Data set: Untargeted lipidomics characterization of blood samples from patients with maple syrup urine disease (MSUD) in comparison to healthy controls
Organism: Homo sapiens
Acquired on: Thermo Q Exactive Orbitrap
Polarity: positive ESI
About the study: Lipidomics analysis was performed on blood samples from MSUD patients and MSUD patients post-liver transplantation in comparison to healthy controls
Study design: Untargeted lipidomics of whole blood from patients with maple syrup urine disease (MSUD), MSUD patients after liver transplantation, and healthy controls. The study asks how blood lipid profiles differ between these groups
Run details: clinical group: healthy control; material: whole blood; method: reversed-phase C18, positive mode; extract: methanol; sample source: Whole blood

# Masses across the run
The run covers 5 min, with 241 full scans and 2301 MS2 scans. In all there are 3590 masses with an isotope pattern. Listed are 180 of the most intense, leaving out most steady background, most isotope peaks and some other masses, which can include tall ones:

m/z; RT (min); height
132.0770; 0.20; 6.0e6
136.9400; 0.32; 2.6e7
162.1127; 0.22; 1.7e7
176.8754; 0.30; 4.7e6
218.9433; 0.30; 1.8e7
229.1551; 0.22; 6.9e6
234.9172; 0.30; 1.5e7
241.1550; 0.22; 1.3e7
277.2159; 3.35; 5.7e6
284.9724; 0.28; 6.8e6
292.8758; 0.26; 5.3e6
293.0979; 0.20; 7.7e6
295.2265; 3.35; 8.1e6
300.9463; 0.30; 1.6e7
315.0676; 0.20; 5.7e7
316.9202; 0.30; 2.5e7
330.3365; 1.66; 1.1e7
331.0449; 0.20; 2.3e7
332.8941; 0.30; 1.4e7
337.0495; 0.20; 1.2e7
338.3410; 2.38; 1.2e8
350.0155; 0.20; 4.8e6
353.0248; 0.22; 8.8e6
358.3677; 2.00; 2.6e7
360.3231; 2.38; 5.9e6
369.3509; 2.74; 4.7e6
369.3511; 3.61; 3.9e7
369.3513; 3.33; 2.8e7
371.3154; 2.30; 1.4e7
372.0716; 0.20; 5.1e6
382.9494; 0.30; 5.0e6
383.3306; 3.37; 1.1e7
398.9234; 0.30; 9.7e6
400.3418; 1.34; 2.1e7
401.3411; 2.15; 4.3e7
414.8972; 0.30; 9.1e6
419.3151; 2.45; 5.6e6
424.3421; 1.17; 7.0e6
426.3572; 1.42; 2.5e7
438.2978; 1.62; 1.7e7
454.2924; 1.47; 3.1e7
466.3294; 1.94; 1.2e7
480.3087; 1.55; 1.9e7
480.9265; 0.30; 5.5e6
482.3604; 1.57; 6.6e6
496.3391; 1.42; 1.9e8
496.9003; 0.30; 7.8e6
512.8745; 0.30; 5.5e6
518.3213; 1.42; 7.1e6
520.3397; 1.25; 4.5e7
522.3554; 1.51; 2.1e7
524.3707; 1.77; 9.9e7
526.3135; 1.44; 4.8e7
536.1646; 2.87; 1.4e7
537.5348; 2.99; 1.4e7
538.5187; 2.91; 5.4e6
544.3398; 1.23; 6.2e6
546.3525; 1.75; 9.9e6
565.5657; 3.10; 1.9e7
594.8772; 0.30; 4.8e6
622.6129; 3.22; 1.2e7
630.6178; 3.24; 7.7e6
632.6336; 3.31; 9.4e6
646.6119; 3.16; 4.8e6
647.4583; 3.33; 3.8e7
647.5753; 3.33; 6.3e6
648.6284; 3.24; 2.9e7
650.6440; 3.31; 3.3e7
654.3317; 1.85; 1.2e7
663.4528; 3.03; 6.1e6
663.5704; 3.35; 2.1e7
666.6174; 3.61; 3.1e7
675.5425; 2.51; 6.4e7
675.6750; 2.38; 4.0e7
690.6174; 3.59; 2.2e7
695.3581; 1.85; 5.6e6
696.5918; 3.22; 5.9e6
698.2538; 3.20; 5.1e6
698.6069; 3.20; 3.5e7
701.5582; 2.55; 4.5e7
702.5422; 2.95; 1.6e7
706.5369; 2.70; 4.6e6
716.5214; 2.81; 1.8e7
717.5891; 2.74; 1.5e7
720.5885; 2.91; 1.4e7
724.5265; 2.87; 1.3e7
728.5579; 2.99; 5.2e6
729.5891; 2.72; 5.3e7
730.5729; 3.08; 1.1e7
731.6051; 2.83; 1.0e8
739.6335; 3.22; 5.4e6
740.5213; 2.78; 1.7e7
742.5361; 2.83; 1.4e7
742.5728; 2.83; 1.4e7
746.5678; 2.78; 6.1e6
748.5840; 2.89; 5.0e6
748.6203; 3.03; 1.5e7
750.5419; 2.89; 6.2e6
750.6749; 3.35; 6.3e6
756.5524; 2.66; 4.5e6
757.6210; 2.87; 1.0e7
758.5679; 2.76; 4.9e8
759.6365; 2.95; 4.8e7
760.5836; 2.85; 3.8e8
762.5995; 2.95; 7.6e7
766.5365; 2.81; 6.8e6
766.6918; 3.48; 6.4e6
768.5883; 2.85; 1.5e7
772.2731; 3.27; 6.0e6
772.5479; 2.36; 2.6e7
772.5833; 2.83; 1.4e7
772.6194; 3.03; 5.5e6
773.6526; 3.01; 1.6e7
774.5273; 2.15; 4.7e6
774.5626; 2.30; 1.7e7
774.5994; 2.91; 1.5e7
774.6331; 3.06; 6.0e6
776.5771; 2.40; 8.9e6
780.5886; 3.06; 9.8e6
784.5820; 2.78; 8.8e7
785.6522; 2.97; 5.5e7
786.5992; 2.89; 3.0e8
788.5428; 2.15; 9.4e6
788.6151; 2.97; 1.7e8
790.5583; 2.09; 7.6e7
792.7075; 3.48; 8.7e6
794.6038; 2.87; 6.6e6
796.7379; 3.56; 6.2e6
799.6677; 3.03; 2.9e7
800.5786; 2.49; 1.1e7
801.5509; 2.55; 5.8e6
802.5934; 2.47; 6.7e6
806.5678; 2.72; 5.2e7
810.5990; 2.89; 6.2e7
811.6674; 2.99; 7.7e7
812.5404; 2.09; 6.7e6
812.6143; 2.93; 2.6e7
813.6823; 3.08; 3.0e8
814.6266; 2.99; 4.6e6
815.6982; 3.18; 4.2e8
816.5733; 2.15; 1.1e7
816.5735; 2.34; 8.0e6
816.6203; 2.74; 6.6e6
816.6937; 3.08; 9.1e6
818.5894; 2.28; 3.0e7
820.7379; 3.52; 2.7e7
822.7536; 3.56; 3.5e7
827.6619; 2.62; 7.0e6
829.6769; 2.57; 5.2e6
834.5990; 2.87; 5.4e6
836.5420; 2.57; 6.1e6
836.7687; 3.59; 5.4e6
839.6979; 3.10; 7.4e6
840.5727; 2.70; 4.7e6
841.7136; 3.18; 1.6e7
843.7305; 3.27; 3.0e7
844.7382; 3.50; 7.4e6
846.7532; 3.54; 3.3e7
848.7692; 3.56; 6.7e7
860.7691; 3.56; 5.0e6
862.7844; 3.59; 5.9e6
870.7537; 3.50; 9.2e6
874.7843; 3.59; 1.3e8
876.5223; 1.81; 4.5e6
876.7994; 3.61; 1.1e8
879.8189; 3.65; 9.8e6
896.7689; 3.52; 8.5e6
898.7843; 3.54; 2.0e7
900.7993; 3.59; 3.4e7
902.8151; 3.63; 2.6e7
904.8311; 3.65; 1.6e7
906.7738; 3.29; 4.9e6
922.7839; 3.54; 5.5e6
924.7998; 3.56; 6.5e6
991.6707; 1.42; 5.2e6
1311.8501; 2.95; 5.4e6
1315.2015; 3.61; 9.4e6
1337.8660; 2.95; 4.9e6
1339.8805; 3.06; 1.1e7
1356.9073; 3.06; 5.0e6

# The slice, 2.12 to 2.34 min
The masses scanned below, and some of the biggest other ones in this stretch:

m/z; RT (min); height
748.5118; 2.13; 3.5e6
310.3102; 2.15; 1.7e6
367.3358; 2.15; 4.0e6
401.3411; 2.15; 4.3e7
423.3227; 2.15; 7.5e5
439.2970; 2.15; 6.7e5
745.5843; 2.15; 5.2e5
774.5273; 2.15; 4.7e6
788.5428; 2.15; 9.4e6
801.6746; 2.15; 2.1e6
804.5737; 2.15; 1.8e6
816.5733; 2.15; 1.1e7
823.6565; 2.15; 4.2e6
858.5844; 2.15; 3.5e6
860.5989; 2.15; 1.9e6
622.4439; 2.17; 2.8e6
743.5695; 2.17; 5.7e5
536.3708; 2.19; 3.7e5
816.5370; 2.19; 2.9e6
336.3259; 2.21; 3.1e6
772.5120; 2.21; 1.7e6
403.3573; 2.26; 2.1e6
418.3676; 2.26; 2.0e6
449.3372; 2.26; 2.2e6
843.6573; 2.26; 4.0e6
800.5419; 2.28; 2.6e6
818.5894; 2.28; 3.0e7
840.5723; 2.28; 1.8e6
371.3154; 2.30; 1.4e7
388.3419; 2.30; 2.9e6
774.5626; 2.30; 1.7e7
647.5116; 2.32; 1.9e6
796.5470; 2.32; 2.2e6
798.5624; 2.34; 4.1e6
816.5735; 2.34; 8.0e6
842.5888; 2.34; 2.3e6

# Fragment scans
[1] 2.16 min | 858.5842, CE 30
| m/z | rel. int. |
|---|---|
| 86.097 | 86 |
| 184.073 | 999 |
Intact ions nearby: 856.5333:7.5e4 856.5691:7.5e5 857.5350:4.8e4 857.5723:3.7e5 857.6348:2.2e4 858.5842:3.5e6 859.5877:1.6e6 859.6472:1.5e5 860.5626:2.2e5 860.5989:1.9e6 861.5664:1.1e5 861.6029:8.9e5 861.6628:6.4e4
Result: Ion formula probably C46H85NO11P+. A better scan would help confirm this. Estimated probability 0.73.
Fragment ions:
86.097 = C5H12N+
184.073 = C5H15NO4P+

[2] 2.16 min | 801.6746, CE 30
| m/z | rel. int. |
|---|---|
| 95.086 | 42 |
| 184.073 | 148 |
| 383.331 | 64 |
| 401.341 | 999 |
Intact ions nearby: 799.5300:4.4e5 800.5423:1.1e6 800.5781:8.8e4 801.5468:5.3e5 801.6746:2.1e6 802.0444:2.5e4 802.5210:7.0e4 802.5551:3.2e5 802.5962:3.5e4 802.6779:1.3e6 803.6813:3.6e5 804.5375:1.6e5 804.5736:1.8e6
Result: Ion formula probably C54H89O4+. This ion alone may not settle the call.

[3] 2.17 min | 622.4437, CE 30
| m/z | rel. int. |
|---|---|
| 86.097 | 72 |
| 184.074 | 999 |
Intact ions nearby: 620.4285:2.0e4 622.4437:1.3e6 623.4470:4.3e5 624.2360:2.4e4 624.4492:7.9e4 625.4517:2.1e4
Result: Composition C32H65NO8P+; not identified further. Estimated probability 1.00. Likely class: Glycerophospholipids.
Fragment ions:
86.097 = C5H12N+
184.074 = C5H15NO4P+

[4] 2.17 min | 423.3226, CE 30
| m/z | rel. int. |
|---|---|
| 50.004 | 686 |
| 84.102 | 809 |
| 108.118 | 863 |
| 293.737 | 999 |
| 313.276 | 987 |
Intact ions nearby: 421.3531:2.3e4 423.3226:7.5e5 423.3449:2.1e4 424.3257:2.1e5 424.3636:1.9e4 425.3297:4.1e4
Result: Composition C27H44NaO2+; not identified further. This ion alone may not settle the call. Much of the strong signal is not assigned to this ion.

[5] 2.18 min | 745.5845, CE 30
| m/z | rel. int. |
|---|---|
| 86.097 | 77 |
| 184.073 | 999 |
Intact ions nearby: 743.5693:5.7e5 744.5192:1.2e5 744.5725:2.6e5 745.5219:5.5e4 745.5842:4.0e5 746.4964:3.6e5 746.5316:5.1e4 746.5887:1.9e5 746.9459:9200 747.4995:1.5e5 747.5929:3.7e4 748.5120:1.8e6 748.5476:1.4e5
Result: Likely formula C41H81N2O7P ([M+H]+, ion C41H82N2O7P+). Estimated probability 0.77.
Fragment ions:
86.097 = C5H12N+
184.073 = C5H15NO4P+

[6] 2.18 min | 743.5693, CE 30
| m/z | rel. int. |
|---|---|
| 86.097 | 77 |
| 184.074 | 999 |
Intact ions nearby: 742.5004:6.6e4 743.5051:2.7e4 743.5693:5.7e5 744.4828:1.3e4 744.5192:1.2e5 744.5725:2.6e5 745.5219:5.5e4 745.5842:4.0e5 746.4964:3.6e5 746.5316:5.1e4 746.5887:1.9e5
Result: Tentatively the lipid SM 36:3;O3 (C41H79N2O7P, [M+H]+). A better scan would help confirm this. Estimated probability 0.67.
Fragment ions:
86.097 = C5H12N+
184.074 = C5H15NO4P+

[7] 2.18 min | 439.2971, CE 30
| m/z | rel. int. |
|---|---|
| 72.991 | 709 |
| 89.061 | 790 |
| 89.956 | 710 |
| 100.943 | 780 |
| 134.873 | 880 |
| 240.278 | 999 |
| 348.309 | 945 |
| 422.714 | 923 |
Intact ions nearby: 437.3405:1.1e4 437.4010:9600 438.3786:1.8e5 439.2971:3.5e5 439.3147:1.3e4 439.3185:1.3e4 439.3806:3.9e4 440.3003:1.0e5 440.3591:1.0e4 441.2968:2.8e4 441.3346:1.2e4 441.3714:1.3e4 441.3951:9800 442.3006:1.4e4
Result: Appears at about the same time as scan 4, and the two masses fit one molecule, C27H44O2, as [M+Na]+ there and [M+K]+ here. So this ion is probably C27H44KO2+.

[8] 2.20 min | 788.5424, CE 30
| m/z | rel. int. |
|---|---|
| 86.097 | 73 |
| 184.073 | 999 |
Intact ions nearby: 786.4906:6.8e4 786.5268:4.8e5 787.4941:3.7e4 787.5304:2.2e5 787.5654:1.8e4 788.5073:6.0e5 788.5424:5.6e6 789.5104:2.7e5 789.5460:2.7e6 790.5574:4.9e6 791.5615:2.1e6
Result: Likely the lipid PS 36:2 (C42H78NO10P, [M+H]+). Estimated probability 0.85.
Fragment ions:
86.097 = C5H12N+
184.073 = C5H15NO4P+

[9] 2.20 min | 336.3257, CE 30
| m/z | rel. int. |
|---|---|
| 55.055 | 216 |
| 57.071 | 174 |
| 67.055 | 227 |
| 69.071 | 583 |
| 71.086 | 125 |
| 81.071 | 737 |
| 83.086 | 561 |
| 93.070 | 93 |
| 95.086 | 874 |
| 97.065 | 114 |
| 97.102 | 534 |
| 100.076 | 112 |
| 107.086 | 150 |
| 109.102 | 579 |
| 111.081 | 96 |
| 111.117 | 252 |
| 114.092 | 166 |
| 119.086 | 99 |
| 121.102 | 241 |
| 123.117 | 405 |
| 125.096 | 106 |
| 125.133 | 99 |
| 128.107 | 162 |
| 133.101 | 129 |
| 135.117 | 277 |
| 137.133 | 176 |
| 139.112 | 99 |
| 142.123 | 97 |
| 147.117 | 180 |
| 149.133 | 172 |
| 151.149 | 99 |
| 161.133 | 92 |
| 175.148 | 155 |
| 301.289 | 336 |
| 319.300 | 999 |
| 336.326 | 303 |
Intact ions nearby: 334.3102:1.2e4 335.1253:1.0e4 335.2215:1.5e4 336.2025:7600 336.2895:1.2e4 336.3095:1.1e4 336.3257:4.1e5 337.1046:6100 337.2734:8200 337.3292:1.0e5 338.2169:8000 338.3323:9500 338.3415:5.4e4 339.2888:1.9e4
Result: Composition C22H42NO+; not identified further. Estimated probability 0.99.
Fragment ions:
55.055 = C4H7+
57.071 = C4H9+
67.055 = C5H7+
69.071 = C5H9+
71.086 = C5H11+
81.071 = C6H9+
83.086 = C6H11+
93.070 = C7H9+
95.086 = C7H11+
97.065 = C6H9O+
97.102 = C7H13+
100.076 = C5H10NO+
107.086 = C8H11+
109.102 = C8H13+
111.081 = C7H11O+
111.117 = C8H15+
114.092 = C6H12NO+
119.086 = C9H11+
121.102 = C9H13+
123.117 = C9H15+
125.096 = C8H13O+
125.133 = C9H17+
128.107 = C7H14NO+
135.117 = C10H15+
137.133 = C10H17+ loss of C12H25NO
139.112 = C9H15O+ loss of C13H27N
142.123 = C8H16NO+ loss of C14H26
147.117 = C11H15+
149.133 = C11H17+ loss of C11H25NO
151.149 = C11H19+ loss of C11H23NO
161.133 = C12H17+
175.148 = C13H19+
336.326 = precursor

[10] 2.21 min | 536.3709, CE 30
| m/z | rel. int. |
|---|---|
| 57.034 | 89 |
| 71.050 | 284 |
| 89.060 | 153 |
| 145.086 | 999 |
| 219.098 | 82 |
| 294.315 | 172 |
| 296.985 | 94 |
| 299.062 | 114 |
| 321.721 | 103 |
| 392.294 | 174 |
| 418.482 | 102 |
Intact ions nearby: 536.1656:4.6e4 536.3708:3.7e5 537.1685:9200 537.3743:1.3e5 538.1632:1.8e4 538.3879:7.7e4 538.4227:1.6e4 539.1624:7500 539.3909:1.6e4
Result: Likely the lipid PE O-22:1 (C27H54NO7P, [M+H]+). Estimated probability 0.73.
Fragment ions:
57.034 = C3H5O+
71.050 = C4H7O+
145.086 = C7H13O3+
392.294 = C20H43NO4P+ loss of C7H12O3

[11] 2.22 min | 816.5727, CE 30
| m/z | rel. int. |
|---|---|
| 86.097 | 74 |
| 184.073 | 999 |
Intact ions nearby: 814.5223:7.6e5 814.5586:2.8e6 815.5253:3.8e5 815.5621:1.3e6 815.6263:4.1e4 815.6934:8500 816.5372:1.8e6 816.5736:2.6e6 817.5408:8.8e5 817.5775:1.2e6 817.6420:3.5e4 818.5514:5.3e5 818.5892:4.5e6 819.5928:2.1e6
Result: Ion formula probably C44H83NO10P+. Estimated probability 0.81. Likely class: Glycerophospholipids.
Fragment ions:
86.097 = C5H12N+
184.073 = C5H15NO4P+

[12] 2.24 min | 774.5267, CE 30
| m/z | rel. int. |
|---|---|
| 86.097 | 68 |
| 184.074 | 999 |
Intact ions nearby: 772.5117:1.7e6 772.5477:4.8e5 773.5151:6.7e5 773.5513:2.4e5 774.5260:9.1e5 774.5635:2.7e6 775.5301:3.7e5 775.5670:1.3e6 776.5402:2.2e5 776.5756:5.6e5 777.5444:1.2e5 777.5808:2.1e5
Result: Ion formula probably C41H77NO10P+. A better scan would help confirm this. Estimated probability 0.73. The spectrum may be mixed.
Fragment ions:
86.097 = C5H12N+
184.074 = C5H15NO4P+

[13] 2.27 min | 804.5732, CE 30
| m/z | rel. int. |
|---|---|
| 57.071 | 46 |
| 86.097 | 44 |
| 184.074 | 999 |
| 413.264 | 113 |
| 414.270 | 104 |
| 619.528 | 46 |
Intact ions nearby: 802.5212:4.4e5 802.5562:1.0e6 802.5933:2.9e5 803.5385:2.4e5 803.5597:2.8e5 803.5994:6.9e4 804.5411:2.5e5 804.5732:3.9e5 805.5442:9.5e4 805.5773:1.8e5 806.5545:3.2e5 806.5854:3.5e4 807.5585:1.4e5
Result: Ion formula probably C43H83NO10P+. Estimated probability 0.63.
Fragment ions:
57.071 = C4H9+
86.097 = C5H12N+
184.074 = C5H15NO4P+

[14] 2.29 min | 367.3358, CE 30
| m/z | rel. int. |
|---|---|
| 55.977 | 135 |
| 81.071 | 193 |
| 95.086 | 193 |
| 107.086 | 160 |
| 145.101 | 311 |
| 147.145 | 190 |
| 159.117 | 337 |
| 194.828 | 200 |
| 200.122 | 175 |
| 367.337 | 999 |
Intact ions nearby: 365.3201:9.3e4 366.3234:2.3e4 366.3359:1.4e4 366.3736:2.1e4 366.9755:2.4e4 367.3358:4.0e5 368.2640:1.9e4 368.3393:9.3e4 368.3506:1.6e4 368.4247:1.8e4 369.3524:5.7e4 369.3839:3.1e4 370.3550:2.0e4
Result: Ion formula probably C27H43+. May be an in-source fragment. Estimated probability 0.62.
Fragment ions:
81.071 = C6H9+
95.086 = C7H11+
107.086 = C8H11+
145.101 = C11H13+
159.117 = C12H15+
367.337 = precursor

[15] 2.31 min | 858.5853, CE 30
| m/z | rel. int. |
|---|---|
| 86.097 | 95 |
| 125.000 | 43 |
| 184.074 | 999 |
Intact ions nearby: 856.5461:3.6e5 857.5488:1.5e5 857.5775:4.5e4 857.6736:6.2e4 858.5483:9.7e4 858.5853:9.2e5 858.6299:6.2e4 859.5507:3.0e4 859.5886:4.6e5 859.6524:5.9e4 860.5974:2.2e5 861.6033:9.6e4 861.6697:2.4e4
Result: Ion formula probably C46H85NO11P+. Estimated probability 0.80. Likely class: Glycerophospholipids.
Fragment ions:
86.097 = C5H12N+
125.000 = C2H6O4P+
184.074 = C5H15NO4P+

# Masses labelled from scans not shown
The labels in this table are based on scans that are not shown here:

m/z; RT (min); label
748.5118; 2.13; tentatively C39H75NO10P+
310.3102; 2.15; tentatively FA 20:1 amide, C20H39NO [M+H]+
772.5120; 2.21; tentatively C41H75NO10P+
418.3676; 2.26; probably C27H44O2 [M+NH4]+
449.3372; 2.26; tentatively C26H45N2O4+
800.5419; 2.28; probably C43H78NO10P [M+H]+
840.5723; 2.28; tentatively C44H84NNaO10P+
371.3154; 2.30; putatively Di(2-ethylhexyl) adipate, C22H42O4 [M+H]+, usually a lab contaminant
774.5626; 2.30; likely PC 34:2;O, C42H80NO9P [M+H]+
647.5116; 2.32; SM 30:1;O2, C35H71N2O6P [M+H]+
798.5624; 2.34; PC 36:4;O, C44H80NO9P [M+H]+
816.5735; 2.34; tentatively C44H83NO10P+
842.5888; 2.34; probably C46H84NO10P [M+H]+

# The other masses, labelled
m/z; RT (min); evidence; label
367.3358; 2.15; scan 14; tentatively C27H43+
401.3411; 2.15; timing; probably [M+H]+ of the molecule that gives 423.3227 (C27H44O2)
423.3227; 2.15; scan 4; probably C27H44NaO2+ (the spectrum may be mixed), which with 401.3411, 439.2970, 801.6746 and 823.6565 fits [M+Na]+ of C27H44O2
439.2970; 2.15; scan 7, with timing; probably [M+K]+ of the molecule that gives 423.3227 (C27H44O2)
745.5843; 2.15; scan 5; probably C41H81N2O7P [M+H]+
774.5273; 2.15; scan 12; tentatively C41H77NO10P+ (the spectrum may be mixed)
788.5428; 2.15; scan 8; likely PS 36:2, C42H78NO10P [M+H]+
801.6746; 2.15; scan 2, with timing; probably [2M+H]+ of the molecule that gives 423.3227 (C27H44O2)
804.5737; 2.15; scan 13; tentatively C43H83NO10P+
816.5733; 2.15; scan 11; tentatively C44H83NO10P+
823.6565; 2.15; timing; probably [2M+Na]+ of the molecule that gives 423.3227 (C27H44O2)
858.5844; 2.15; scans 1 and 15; tentatively C46H85NO11P+
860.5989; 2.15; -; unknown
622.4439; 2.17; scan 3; C32H65NO8P+
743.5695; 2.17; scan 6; tentatively SM 36:3;O3, C41H79N2O7P [M+H]+
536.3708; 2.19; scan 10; likely PE O-22:1, C27H54NO7P [M+H]+
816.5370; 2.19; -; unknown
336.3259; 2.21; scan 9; C22H42NO+
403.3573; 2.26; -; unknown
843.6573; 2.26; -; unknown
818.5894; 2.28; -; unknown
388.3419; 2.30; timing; probably [M+NH4]+ of the molecule that gives 371.3154 (putatively Di(2-ethylhexyl) adipate), usually a lab contaminant
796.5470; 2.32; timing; probably [M+Na]+ of the molecule that gives 774.5626 (likely PC 34:2;O)

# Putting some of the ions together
- At 2.15 min, 5 masses probably come from one molecule, C27H44O2: 423.3227 [M+Na]+, 401.3411 [M+H]+, 439.2970 [M+K]+, 801.6746 [2M+H]+ and 823.6565 [2M+Na]+.
- At 2.30 min, 2 masses probably come from one molecule, likely PC 34:2;O (C42H80NO9P): 774.5626 [M+H]+ and 796.5470 [M+Na]+.
- At 2.30 min, 2 masses probably come from one molecule, putatively Di(2-ethylhexyl) adipate (C22H42O4), usually a lab contaminant: 371.3154 [M+H]+ and 388.3419 [M+NH4]+.